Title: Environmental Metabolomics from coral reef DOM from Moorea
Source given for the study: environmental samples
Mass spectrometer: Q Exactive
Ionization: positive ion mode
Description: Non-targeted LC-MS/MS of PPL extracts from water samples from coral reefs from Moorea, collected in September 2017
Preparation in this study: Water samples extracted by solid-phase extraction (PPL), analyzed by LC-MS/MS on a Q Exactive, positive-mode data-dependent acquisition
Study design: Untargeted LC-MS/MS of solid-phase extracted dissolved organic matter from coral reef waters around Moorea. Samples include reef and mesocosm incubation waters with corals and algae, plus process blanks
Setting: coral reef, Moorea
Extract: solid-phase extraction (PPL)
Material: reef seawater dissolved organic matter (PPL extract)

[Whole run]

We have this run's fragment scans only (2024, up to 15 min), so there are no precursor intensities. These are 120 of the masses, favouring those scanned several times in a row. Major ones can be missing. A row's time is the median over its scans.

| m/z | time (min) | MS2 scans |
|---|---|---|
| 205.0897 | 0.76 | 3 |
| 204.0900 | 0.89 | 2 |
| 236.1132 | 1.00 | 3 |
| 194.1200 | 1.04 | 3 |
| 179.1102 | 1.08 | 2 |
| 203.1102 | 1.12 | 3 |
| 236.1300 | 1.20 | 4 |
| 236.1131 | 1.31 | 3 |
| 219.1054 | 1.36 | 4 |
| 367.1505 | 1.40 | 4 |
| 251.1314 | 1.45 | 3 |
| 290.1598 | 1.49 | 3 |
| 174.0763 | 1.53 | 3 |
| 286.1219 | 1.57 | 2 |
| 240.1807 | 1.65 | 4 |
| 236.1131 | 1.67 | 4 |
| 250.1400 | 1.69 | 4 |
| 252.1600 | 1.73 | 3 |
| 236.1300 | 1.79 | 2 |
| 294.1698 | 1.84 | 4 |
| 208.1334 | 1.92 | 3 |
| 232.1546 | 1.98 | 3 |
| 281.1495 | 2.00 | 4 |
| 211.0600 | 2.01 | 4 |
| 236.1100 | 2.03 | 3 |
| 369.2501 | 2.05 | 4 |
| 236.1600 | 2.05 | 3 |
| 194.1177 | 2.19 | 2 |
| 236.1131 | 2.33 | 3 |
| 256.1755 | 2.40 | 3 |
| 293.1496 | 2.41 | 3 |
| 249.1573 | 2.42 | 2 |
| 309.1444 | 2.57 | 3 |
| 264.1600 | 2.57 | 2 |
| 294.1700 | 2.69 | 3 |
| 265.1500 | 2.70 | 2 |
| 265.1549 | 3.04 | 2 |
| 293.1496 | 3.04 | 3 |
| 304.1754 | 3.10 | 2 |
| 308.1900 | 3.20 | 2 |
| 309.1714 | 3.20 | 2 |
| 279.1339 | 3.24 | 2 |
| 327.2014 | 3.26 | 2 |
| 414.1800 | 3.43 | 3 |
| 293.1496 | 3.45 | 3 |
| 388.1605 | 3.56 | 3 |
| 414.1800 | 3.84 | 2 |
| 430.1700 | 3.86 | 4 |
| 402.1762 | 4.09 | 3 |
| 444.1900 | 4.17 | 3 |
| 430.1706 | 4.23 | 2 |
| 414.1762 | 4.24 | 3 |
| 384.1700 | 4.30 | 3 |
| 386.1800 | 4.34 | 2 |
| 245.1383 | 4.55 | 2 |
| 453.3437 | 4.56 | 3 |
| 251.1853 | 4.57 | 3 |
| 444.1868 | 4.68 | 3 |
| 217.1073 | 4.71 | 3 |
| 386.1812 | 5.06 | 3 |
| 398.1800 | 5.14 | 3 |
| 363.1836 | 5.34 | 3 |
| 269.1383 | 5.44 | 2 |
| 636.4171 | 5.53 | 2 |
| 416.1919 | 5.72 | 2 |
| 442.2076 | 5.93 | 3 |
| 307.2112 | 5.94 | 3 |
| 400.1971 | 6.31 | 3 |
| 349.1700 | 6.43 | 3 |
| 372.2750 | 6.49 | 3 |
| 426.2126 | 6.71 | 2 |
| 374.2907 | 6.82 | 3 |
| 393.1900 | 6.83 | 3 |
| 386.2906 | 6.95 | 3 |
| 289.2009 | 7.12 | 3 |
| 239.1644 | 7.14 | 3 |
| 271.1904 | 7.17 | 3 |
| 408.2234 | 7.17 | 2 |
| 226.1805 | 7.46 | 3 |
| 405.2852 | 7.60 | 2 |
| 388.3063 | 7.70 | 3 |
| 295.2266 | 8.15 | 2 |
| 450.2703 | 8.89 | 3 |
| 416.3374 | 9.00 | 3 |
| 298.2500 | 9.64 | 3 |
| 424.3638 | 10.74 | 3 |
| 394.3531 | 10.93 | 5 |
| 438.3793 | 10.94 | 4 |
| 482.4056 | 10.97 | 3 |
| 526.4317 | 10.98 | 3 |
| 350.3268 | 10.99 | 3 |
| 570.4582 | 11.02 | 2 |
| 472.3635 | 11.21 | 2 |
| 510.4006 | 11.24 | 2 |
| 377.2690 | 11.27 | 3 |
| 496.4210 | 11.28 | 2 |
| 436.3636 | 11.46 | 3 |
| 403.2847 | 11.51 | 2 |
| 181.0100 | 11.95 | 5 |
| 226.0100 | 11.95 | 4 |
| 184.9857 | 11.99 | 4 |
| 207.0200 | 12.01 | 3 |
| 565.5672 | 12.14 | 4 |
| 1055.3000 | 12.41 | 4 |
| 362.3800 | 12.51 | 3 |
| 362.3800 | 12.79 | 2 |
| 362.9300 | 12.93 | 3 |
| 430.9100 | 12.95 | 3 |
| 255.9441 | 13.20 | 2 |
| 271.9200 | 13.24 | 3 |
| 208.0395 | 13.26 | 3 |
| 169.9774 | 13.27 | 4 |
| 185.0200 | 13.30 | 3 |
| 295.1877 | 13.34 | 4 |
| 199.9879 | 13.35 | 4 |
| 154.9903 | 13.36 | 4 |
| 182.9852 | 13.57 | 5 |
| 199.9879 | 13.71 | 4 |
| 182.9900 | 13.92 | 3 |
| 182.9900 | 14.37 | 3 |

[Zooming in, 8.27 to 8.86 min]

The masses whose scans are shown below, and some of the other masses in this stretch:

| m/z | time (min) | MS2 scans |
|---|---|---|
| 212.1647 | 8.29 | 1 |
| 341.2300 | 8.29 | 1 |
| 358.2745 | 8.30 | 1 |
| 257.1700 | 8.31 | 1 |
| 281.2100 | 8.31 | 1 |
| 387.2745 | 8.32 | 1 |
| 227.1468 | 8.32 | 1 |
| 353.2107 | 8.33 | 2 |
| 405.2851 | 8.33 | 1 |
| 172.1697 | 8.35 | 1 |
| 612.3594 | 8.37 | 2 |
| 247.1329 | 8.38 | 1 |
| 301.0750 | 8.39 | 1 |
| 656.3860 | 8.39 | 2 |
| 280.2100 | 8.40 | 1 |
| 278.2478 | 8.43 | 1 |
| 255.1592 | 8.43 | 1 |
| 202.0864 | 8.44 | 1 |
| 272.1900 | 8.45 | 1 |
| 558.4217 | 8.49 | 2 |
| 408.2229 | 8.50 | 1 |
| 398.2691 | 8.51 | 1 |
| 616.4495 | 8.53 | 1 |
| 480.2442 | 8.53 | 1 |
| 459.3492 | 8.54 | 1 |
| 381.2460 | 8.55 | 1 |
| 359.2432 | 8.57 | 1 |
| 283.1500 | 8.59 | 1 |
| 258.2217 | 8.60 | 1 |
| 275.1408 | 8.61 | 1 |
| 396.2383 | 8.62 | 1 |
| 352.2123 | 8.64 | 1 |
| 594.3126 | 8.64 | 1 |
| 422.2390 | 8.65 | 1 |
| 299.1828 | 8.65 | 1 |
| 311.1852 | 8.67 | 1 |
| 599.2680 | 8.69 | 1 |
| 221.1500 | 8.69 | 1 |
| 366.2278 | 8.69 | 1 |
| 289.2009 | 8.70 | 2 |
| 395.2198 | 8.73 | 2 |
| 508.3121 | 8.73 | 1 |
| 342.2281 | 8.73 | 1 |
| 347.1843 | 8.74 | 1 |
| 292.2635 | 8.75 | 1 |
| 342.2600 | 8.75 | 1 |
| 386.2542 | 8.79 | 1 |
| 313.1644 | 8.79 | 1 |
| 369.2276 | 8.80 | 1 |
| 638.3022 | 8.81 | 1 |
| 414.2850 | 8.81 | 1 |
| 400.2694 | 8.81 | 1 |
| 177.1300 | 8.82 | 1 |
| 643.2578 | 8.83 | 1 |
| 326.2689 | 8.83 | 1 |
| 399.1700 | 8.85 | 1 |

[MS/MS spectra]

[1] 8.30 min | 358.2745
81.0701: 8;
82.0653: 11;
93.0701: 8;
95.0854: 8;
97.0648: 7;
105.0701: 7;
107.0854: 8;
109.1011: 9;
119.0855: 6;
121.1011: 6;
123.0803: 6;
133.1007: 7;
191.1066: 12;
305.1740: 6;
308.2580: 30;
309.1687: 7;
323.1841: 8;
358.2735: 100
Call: Candidate ion formulas, none certain: C23H36NO2+ 0.79. The first would be C23H35NO2 as [M+H]+. Under C23H36NO2+: assigned product ions: 308.2580 C19H34NO2+, 191.1066 C12H15O2+, 133.1007 C10H13+, 123.0803 C8H11O+, 121.1011 C9H13+, 119.0855 C9H11+, 109.1011 C8H13+, 107.0854 C8H11+, 105.0701 C8H9+, 97.0648 C6H9O+, 95.0854 C7H11+, 93.0701 C7H9+, 82.0653 C5H8N+, 81.0701 C6H9+.

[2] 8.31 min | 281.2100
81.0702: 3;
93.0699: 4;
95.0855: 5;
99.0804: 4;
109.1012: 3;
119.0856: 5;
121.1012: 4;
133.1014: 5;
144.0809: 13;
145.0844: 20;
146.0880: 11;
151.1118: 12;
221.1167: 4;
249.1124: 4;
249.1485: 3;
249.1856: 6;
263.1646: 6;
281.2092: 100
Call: By mass alone: 151.1118 C10H15O+, 133.1014 C10H13+, 121.1012 C9H13+, 119.0856 C9H11+, 109.1012 C8H13+, 99.0804 C6H11O+, 95.0855 C7H11+, 93.0699 C7H9+, 81.0702 C6H9+.

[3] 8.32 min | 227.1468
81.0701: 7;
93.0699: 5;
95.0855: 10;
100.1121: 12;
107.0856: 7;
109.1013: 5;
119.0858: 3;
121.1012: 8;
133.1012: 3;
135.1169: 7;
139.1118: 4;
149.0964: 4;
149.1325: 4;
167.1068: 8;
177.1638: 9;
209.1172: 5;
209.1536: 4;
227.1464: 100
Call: Likely formula C13H22OS ([M+H]+, ion C13H23OS+). A better scan would help confirm this.
Peak assignments:
  81.0701 C6H9+
  93.0699 C7H9+
  95.0855 C7H11+
  107.0856 C8H11+
  109.1013 C8H13+
  119.0858 C9H11+
  121.1012 C9H13+
  133.1012 C10H13+
  135.1169 C10H15+ loss of C3H8OS
  139.1118 C9H15O+ loss of C4H8S
  149.0964 C10H13O+
  149.1325 C11H17+ loss of C2H6OS
  177.1638 C13H21+ loss of H2OS
  227.1464 precursor

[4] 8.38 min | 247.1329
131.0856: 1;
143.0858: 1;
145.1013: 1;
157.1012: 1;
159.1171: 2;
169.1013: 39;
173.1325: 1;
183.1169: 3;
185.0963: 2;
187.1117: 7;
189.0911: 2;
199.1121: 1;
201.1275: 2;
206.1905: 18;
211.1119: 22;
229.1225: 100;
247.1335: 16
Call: Likely formula C15H18O3 ([M+H]+, ion C15H19O3+).
Chance of each structure for C15H18O3 [M+H]+:
  Irofulven, CC1=C(CO)C2=C(C)C3(CC3)C(C)(O)C(=O)C2=C1, p=47%
  8-Epi-Xanthatine, C=C1C(=O)OC2CC(C)C(C=CC(C)=O)=CCC12, p=7%
  not listed, p=46%
Peak assignments:
  169.1013 C13H13+ loss of C2H6O3
  187.1117 C13H15O+ loss of C2H4O2
  211.1119 C15H15O+ loss of 2 H2O
  229.1225 C15H17O2+ loss of H2O
  247.1335 precursor

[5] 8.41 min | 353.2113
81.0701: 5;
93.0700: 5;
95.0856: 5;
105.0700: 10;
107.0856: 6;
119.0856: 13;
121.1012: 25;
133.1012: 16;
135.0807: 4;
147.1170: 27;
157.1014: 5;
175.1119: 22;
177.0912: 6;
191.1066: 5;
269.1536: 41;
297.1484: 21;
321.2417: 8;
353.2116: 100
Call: Ion formula C23H29O3+; adduct and structure open.
Peak assignments:
  81.0701 C6H9+
  93.0700 C7H9+
  95.0856 C7H11+
  105.0700 C8H9+
  107.0856 C8H11+
  119.0856 C9H11+
  121.1012 C9H13+
  133.1012 C10H13+
  135.0807 C9H11O+
  147.1170 C11H15+
  157.1014 C12H13+
  175.1119 C12H15O+
  177.0912 C11H13O2+
  191.1066 C12H15O2+
  269.1536 C18H21O2+ loss of C5H8O
  297.1484 C19H21O3+ loss of C4H8
  353.2116 precursor

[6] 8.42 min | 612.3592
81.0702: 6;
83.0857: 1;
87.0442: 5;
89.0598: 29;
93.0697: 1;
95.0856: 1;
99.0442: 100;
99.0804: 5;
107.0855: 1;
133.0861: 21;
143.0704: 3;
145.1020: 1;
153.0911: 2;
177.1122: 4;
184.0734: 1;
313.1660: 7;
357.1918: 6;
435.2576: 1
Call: Likely formula C28H50O13 ([M+NH4]+, ion C28H54NO13+).
Peak assignments:
  81.0702 C6H9+
  87.0442 C4H7O2+
  89.0598 C4H9O2+
  99.0442 C5H7O2+
  99.0804 C6H11O+
  133.0861 C6H13O3+
  313.1660 C16H25O6+

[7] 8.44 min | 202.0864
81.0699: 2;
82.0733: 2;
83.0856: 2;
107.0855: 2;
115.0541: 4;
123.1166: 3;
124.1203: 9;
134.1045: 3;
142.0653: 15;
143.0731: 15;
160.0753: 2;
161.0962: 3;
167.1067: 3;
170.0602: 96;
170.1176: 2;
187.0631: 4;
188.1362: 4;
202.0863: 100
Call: Ion formula C12H12NO2+; adduct and structure open.
Peak assignments:
  142.0653 C10H8N+ loss of C2H4O2
  143.0731 C10H9N+•
  170.0602 C11H8NO+ loss of CH4O
  202.0863 precursor

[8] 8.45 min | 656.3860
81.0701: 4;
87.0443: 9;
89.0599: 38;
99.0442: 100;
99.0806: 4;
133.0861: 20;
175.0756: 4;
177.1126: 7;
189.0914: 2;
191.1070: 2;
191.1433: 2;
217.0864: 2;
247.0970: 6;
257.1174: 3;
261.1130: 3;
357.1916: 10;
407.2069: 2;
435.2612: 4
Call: Likely formula C30H54O14 ([M+NH4]+, ion C30H58NO14+). Likely class: Carboxylic acids and derivatives.
Peak assignments:
  81.0701 C6H9+
  87.0443 C4H7O2+
  89.0599 C4H9O2+
  99.0442 C5H7O2+
  99.0806 C6H11O+
  133.0861 C6H13O3+
  177.1126 C8H17O4+
  247.0970 C14H15O4+
  357.1916 C18H29O7+

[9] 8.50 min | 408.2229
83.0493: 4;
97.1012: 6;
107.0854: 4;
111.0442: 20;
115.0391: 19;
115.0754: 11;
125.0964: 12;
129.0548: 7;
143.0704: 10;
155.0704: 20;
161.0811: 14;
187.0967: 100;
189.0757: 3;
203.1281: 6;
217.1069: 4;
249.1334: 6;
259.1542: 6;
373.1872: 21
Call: Likely formula C18H30O9 ([M+NH4]+, ion C18H34NO9+). Likely class: Carboxylic acids and derivatives.
Peak assignments:
  97.1012 C7H13+
  111.0442 C6H7O2+
  115.0391 C5H7O3+
  115.0754 C6H11O2+
  125.0964 C8H13O+
  129.0548 C6H9O3+
  143.0704 C7H11O3+
  155.0704 C8H11O3+
  161.0811 C7H13O4+
  187.0967 C9H15O4+
  203.1281 C10H19O4+
  249.1334 C11H21O6+
  259.1542 C13H23O5+
  373.1872 C18H29O8+ loss of H2O + NH3

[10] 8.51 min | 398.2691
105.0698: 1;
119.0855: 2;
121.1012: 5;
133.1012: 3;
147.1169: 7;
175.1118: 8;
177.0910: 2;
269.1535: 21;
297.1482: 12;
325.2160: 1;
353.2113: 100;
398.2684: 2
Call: Ion formula C25H36NO3+; adduct and structure open.
Peak assignments:
  121.1012 C9H13+
  147.1169 C11H15+
  175.1118 C12H15O+
  269.1535 C18H21O2+
  297.1482 C19H21O3+
  353.2113 C23H29O3+ loss of C2H7N
  398.2684 precursor

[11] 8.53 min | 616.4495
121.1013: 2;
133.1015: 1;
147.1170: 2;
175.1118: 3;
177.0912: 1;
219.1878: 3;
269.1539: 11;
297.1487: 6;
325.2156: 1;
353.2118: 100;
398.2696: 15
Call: Candidate ion formulas, none certain: C37H63NO4P+ 0.31.

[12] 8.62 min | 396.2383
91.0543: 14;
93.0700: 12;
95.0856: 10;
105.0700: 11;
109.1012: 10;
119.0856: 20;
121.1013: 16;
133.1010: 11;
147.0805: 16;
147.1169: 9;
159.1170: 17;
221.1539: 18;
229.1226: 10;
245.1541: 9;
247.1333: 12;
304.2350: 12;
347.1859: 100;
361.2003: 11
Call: Likely formula C21H30O6 ([M+NH4]+, ion C21H34NO6+).
Peak assignments:
  91.0543 C7H7+
  93.0700 C7H9+
  95.0856 C7H11+
  105.0700 C8H9+
  109.1012 C8H13+
  119.0856 C9H11+
  121.1013 C9H13+
  133.1010 C10H13+
  147.0805 C10H11O+
  147.1169 C11H15+
  159.1170 C12H15+
  221.1539 C14H21O2+
  245.1541 C16H21O2+
  247.1333 C15H19O3+
  347.1859 C20H27O5+
  361.2003 C21H29O5+ loss of H2O + NH3

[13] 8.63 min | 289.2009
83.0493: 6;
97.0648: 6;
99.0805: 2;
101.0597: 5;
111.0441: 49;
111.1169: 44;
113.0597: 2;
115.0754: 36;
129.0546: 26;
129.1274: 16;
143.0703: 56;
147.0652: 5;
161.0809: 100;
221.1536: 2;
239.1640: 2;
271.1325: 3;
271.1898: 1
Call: Likely formula C15H28O5 ([M+H]+, ion C15H29O5+).
Chance of each structure for C15H28O5 [M+H]+:
  O=C(O)CCCCCC(=O)OCCCCCCCCO (in silico), p=9%
  COC(=O)CCCCC(=O)OCCCCCCCCO (in silico), p=6%
  not listed, p=85%
Peak assignments:
  83.0493 C5H7O+
  97.0648 C6H9O+
  101.0597 C5H9O2+
  111.0441 C6H7O2+
  111.1169 C8H15+
  115.0754 C6H11O2+
  129.0546 C6H9O3+
  129.1274 C8H17O+
  143.0703 C7H11O3+
  147.0652 C6H11O4+
  161.0809 C7H13O4+

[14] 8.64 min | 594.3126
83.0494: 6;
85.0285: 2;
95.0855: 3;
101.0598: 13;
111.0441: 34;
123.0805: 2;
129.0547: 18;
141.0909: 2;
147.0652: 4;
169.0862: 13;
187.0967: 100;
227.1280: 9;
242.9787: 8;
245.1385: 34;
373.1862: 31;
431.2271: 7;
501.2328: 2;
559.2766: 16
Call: Likely formula C27H44O13 ([M+NH4]+, ion C27H48NO13+). Likely class: Carboxylic acids and derivatives.
Peak assignments:
  83.0494 C5H7O+
  101.0598 C5H9O2+
  111.0441 C6H7O2+
  129.0547 C6H9O3+
  147.0652 C6H11O4+
  169.0862 C9H13O3+
  187.0967 C9H15O4+
  227.1280 C12H19O4+
  245.1385 C12H21O5+
  373.1862 C18H29O8+
  431.2271 C21H35O9+
  559.2766 C27H43O12+ loss of H2O + NH3

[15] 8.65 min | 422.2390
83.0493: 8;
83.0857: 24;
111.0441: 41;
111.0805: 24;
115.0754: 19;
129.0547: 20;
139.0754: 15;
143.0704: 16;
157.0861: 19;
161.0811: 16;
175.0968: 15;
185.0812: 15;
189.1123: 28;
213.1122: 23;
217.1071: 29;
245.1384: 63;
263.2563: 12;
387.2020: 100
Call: Likely formula C19H32O9 ([M+NH4]+, ion C19H36NO9+).
Peak assignments:
  83.0493 C5H7O+
  83.0857 C6H11+
  111.0441 C6H7O2+
  111.0805 C7H11O+
  115.0754 C6H11O2+
  129.0547 C6H9O3+
  139.0754 C8H11O2+
  143.0704 C7H11O3+
  157.0861 C8H13O3+
  161.0811 C7H13O4+
  175.0968 C8H15O4+
  185.0812 C9H13O4+
  189.1123 C9H17O4+
  213.1122 C11H17O4+
  217.1071 C10H17O5+
  245.1384 C12H21O5+
  387.2020 C19H31O8+ loss of H2O + NH3

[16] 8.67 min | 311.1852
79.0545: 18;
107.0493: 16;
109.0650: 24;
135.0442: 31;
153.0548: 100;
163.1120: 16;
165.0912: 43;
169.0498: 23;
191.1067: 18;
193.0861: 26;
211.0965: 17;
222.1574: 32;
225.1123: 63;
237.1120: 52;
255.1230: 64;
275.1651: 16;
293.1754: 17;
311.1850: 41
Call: Ion formula C17H27O5+; adduct and structure open.
Peak assignments:
  79.0545 C6H7+
  107.0493 C7H7O+
  109.0650 C7H9O+
  135.0442 C8H7O2+
  153.0548 C8H9O3+
  163.1120 C11H15O+
  165.0912 C10H13O2+
  169.0498 C8H9O4+
  191.1067 C12H15O2+
  193.0861 C11H13O3+
  211.0965 C11H15O4+
  225.1123 C12H17O4+ loss of C5H10O
  237.1120 C13H17O4+ loss of C4H10O
  255.1230 C13H19O5+ loss of C4H8
  275.1651 C17H23O3+ loss of 2 H2O
  293.1754 C17H25O4+ loss of H2O
  311.1850 precursor

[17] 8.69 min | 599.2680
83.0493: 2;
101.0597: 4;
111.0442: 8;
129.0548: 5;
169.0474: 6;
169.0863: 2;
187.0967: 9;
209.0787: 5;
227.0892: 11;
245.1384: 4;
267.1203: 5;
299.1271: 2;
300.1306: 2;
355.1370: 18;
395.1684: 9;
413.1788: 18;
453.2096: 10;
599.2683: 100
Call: Elutes with scan 14, and together they fit one molecule, C27H44O13, as [M+NH4]+ there and [M+Na]+ here. That would make the ion C27H44NaO13+.
Peak assignments:
  83.0493 C5H7O+
  101.0597 C5H9O2+
  111.0442 C6H7O2+
  129.0548 C6H9O3+
  169.0474 C6H10NaO4+
  169.0863 C9H13O3+
  187.0967 C9H15O4+
  209.0787 C9H14NaO4+
  227.0892 C9H16NaO5+
  245.1384 C12H21O5+
  267.1203 C12H20NaO5+
  299.1271 C18H19O4+
  355.1370 C15H24NaO8+
  395.1684 C18H28NaO8+
  413.1788 C18H30NaO9+
  453.2096 C21H34NaO9+
  599.2683 precursor

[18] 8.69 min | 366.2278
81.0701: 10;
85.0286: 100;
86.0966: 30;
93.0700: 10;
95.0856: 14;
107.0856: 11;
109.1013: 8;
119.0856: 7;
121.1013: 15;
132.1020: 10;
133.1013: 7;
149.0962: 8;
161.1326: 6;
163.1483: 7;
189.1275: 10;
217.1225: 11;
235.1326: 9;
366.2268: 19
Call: Ion formula C20H32NO5+; adduct and structure open.
Peak assignments:
  81.0701 C6H9+
  85.0286 C4H5O2+
  86.0966 C5H12N+
  93.0700 C7H9+
  95.0856 C7H11+
  107.0856 C8H11+
  109.1013 C8H13+
  119.0856 C9H11+
  121.1013 C9H13+
  132.1020 C6H14NO2+
  133.1013 C10H13+
  149.0962 C10H13O+
  161.1326 C12H17+
  163.1483 C12H19+
  189.1275 C13H17O+
  217.1225 C14H17O2+
  235.1326 C14H19O3+
  366.2268 precursor

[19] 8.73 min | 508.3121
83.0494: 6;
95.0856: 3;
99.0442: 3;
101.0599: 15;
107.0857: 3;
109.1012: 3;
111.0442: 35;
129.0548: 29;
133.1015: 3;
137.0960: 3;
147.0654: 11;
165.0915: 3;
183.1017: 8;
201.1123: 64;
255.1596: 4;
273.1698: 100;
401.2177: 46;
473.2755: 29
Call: Likely formula C24H42O10 ([M+NH4]+, ion C24H46NO10+).
Chance of each structure for C24H42O10 [M+NH4]+:
  O=C(CCCCC(=O)OCCCCOC(=O)CCCCC(=O)OCCCCO)OCCCCO, p=40%
  not listed, p=60%
Peak assignments:
  83.0494 C5H7O+
  101.0599 C5H9O2+
  111.0442 C6H7O2+
  129.0548 C6H9O3+
  147.0654 C6H11O4+
  183.1017 C10H15O3+
  201.1123 C10H17O4+
  273.1698 C14H25O5+
  473.2755 C24H41O9+ loss of H2O + NH3

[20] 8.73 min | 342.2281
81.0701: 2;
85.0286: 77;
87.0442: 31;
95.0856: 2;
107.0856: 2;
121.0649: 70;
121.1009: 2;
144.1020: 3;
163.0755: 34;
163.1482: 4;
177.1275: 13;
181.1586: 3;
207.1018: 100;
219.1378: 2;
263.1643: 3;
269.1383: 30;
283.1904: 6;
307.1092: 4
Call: acylcarnitine; CAR 11:2;O; C18H31NO5; [M+H]+. The places of the oxygens and of any double bond are not determined.
Peak assignments:
  85.0286 C4H5O2+
  87.0442 C4H7O2+
  121.0649 C8H9O+
  163.0755 C10H11O2+
  163.1482 C12H19+
  177.1275 C12H17O+
  269.1383 C14H21O5+ loss of C4H11N
  283.1904 C16H27O4+ loss of C2H5NO

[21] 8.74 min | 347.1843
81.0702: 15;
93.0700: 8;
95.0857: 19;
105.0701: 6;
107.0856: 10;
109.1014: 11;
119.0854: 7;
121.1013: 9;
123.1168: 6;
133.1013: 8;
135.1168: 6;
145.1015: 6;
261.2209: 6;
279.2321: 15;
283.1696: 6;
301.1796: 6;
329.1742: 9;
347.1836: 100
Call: Ion formula C20H27O5+; adduct and structure open.
Peak assignments:
  81.0702 C6H9+
  93.0700 C7H9+
  95.0857 C7H11+
  105.0701 C8H9+
  107.0856 C8H11+
  109.1014 C8H13+
  119.0854 C9H11+
  121.1013 C9H13+
  123.1168 C9H15+
  133.1013 C10H13+
  135.1168 C10H15+
  145.1015 C11H13+
  283.1696 C19H23O2+ loss of CH2O2 + H2O
  301.1796 C19H25O3+ loss of CH2O2
  329.1742 C20H25O4+ loss of H2O
  347.1836 precursor

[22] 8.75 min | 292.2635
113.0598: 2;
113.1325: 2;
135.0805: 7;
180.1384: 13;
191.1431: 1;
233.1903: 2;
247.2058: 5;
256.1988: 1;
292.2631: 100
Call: Likely formula C19H33NO ([M+H]+, ion C19H34NO+). Likely class: Benzene and substituted derivatives.
Peak assignments:
  113.1325 C8H17+
  135.0805 C9H11O+
  180.1384 C11H18NO+
  191.1431 C13H19O+
  233.1903 C16H25O+ loss of C3H9N
  247.2058 C17H27O+ loss of C2H7N
  292.2631 precursor

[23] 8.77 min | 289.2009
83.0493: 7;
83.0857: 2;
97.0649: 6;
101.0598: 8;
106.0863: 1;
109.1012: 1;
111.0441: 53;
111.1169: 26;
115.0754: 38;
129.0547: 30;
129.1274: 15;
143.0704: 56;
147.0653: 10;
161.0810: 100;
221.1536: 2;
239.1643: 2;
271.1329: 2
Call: Likely formula C15H28O5 ([M+H]+, ion C15H29O5+).
Chance of each structure for C15H28O5 [M+H]+:
  O=C(O)CCCCCC(=O)OCCCCCCCCO (in silico), p=9%
  COC(=O)CCCCC(=O)OCCCCCCCCO (in silico), p=6%
  not listed, p=85%
Peak assignments:
  83.0493 C5H7O+
  97.0649 C6H9O+
  101.0598 C5H9O2+
  111.0441 C6H7O2+
  111.1169 C8H15+
  115.0754 C6H11O2+
  129.0547 C6H9O3+
  129.1274 C8H17O+
  143.0704 C7H11O3+
  147.0653 C6H11O4+
  161.0810 C7H13O4+

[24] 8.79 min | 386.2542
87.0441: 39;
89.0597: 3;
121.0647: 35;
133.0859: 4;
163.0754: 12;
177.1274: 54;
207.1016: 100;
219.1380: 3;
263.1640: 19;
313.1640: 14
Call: Likely Cc1cc(CCC(=O)OCCOCCOCCO)cc(C(C)(C)C)c1O (C20H32O6, [M+NH4]+). Likely class: Benzene and substituted derivatives.
Chance of each structure for C20H32O6 [M+NH4]+:
  Cc1cc(CCC(=O)OCCOCCOCCO)cc(C(C)(C)C)c1O, p=80%
  not listed, p=20%
Peak assignments:
  87.0441 C4H7O2+
  121.0647 C8H9O+
  163.0754 C10H11O2+
  177.1274 C12H17O+ (piece *Cc1cc(C)c(O)c(C(C)(C)C)c1)
  207.1016 C12H15O3+
  313.1640 C16H25O6+ (piece *c1cc(CCC(=O)OCCOCCOCCO)cc(C)c1O)

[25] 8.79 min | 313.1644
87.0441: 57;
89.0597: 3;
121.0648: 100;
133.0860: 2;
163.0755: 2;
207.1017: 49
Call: Tentative composition C16H25O6+.
Peak assignments:
  87.0441 C4H7O2+
  121.0648 C8H9O+
  207.1017 C12H15O3+

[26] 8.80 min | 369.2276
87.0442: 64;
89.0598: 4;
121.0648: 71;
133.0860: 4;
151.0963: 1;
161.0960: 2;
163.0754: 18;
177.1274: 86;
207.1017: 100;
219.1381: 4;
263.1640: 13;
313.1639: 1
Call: Appears at about the same time as scan 24, and the two masses fit one molecule, C20H32O6, as [M+NH4]+ there and [M+H]+ here. So this ion is probably C20H33O6+.
Peak assignments:
  87.0442 C4H7O2+
  89.0598 C4H9O2+
  121.0648 C8H9O+
  133.0860 C6H13O3+
  163.0754 C10H11O2+
  177.1274 C12H17O+
  207.1017 C12H15O3+
  219.1381 C14H19O2+
  263.1640 C16H23O3+

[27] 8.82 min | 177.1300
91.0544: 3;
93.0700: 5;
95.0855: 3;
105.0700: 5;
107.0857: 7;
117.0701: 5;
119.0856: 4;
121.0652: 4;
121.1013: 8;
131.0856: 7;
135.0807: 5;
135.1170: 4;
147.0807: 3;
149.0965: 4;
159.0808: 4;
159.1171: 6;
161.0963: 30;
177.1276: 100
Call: Unassigned.

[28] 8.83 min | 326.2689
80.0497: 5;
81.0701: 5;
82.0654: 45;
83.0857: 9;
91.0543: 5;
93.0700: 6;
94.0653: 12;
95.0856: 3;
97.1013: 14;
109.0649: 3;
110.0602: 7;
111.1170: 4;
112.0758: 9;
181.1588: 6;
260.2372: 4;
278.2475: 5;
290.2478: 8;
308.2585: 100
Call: Ion formula C19H36NO3+; adduct and structure open.
Peak assignments:
  80.0497 C5H6N+
  81.0701 C6H9+
  82.0654 C5H8N+
  83.0857 C6H11+
  91.0543 C7H7+
  93.0700 C7H9+
  94.0653 C6H8N+
  97.1013 C7H13+
  110.0602 C6H8NO+
  111.1170 C8H15+
  112.0758 C6H10NO+
  181.1588 C12H21O+
  278.2475 C18H32NO+ loss of CH4O2
  290.2478 C19H32NO+ loss of 2 H2O
  308.2585 C19H34NO2+ loss of H2O

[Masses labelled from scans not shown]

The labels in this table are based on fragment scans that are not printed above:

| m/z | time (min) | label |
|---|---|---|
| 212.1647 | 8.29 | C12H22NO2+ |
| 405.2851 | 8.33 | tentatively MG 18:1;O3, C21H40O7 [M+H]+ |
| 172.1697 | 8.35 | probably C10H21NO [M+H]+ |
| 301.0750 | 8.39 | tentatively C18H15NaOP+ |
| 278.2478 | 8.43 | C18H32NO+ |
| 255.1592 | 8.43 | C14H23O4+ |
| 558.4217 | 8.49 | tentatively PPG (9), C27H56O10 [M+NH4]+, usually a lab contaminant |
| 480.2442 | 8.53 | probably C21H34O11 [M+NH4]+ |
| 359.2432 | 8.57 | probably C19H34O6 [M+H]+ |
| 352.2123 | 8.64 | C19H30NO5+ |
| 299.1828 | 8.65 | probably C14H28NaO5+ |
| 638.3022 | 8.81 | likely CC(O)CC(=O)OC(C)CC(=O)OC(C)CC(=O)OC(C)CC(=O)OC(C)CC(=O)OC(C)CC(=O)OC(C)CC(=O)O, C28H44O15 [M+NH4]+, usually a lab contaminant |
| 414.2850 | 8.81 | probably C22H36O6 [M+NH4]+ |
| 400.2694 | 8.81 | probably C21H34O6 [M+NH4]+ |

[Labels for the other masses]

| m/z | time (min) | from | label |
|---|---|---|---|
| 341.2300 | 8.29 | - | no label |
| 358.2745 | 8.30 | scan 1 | no label |
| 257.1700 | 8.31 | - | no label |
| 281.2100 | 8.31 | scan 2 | no label |
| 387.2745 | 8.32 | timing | probably [M+H-H2O]+ of the molecule that gives 405.2851 (tentatively MG 18:1;O3) |
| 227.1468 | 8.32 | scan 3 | probably C13H22OS [M+H]+ |
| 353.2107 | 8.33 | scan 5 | C23H29O3+ |
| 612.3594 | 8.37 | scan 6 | probably C28H50O13 [M+NH4]+ |
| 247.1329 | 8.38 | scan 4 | probably C15H18O3 [M+H]+ |
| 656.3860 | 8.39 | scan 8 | probably C30H54O14 [M+NH4]+ |
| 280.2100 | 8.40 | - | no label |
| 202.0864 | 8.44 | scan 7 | C12H12NO2+ |
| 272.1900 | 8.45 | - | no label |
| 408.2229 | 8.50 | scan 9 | probably C18H30O9 [M+NH4]+ |
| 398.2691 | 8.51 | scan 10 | C25H36NO3+ |
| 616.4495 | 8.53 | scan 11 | no label |
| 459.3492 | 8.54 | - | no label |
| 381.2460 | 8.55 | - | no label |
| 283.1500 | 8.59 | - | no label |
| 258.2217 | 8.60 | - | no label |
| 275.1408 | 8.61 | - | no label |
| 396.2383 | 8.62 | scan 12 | probably C21H30O6 [M+NH4]+ |
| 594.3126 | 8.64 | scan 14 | probably C27H44O13 [M+NH4]+ |
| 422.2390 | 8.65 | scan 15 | probably C19H32O9 [M+NH4]+ |
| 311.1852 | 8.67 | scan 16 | C17H27O5+ |
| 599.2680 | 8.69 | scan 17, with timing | probably [M+Na]+ of the molecule that gives 594.3126 (C27H44O13) |
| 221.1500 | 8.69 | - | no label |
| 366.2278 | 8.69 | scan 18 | C20H32NO5+ |
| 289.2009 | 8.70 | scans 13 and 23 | probably C15H28O5 [M+H]+ |
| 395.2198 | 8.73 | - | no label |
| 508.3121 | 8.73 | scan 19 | probably C24H42O10 [M+NH4]+ |
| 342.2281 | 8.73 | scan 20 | CAR 11:2;O, C18H31NO5 [M+H]+ |
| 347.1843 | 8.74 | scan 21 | C20H27O5+ |
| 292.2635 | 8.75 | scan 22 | probably C19H33NO [M+H]+ |
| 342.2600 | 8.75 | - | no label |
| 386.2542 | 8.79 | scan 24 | likely Cc1cc(CCC(=O)OCCOCCOCCO)cc(C(C)(C)C)c1O, C20H32O6 [M+NH4]+, usually a lab contaminant |
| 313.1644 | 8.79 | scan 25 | tentatively C16H25O6+ |
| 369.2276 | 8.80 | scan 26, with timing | probably [M+H]+ of the molecule that gives 386.2542 (likely Cc1cc(CCC(=O)OCCOCCOCCO)cc(C(C)(C)C)c1O), usually a lab contaminant |
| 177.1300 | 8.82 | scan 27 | no label |
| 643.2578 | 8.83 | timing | probably [M+Na]+ of the molecule that gives 638.3022 (C28H44O15), usually a lab contaminant |
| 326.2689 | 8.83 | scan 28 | C19H36NO3+ |
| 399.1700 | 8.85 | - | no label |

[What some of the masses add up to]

- At 8.33 min, 2 masses probably come from one molecule, tentatively MG 18:1;O3 (C21H40O7): 405.2851 [M+H]+ and 387.2745 [M+H-H2O]+.
- At 8.64 min, 2 masses probably come from one molecule, C27H44O13: 594.3126 [M+NH4]+ and 599.2680 [M+Na]+.
- At 8.79 min, 2 masses probably come from one molecule, likely Cc1cc(CCC(=O)OCCOCCOCCO)cc(C(C)(C)C)c1O (C20H32O6), usually a lab contaminant: 386.2542 [M+NH4]+ and 369.2276 [M+H]+.
- At 8.81 min, 2 masses probably come from one molecule, likely CC(O)CC(=O)OC(C)CC(=O)OC(C)CC(=O)OC(C)CC(=O)OC(C)CC(=O)OC(C)CC(=O)OC(C)CC(=O)O (C28H44O15), usually a lab contaminant: 638.3022 [M+NH4]+ and 643.2578 [M+Na]+.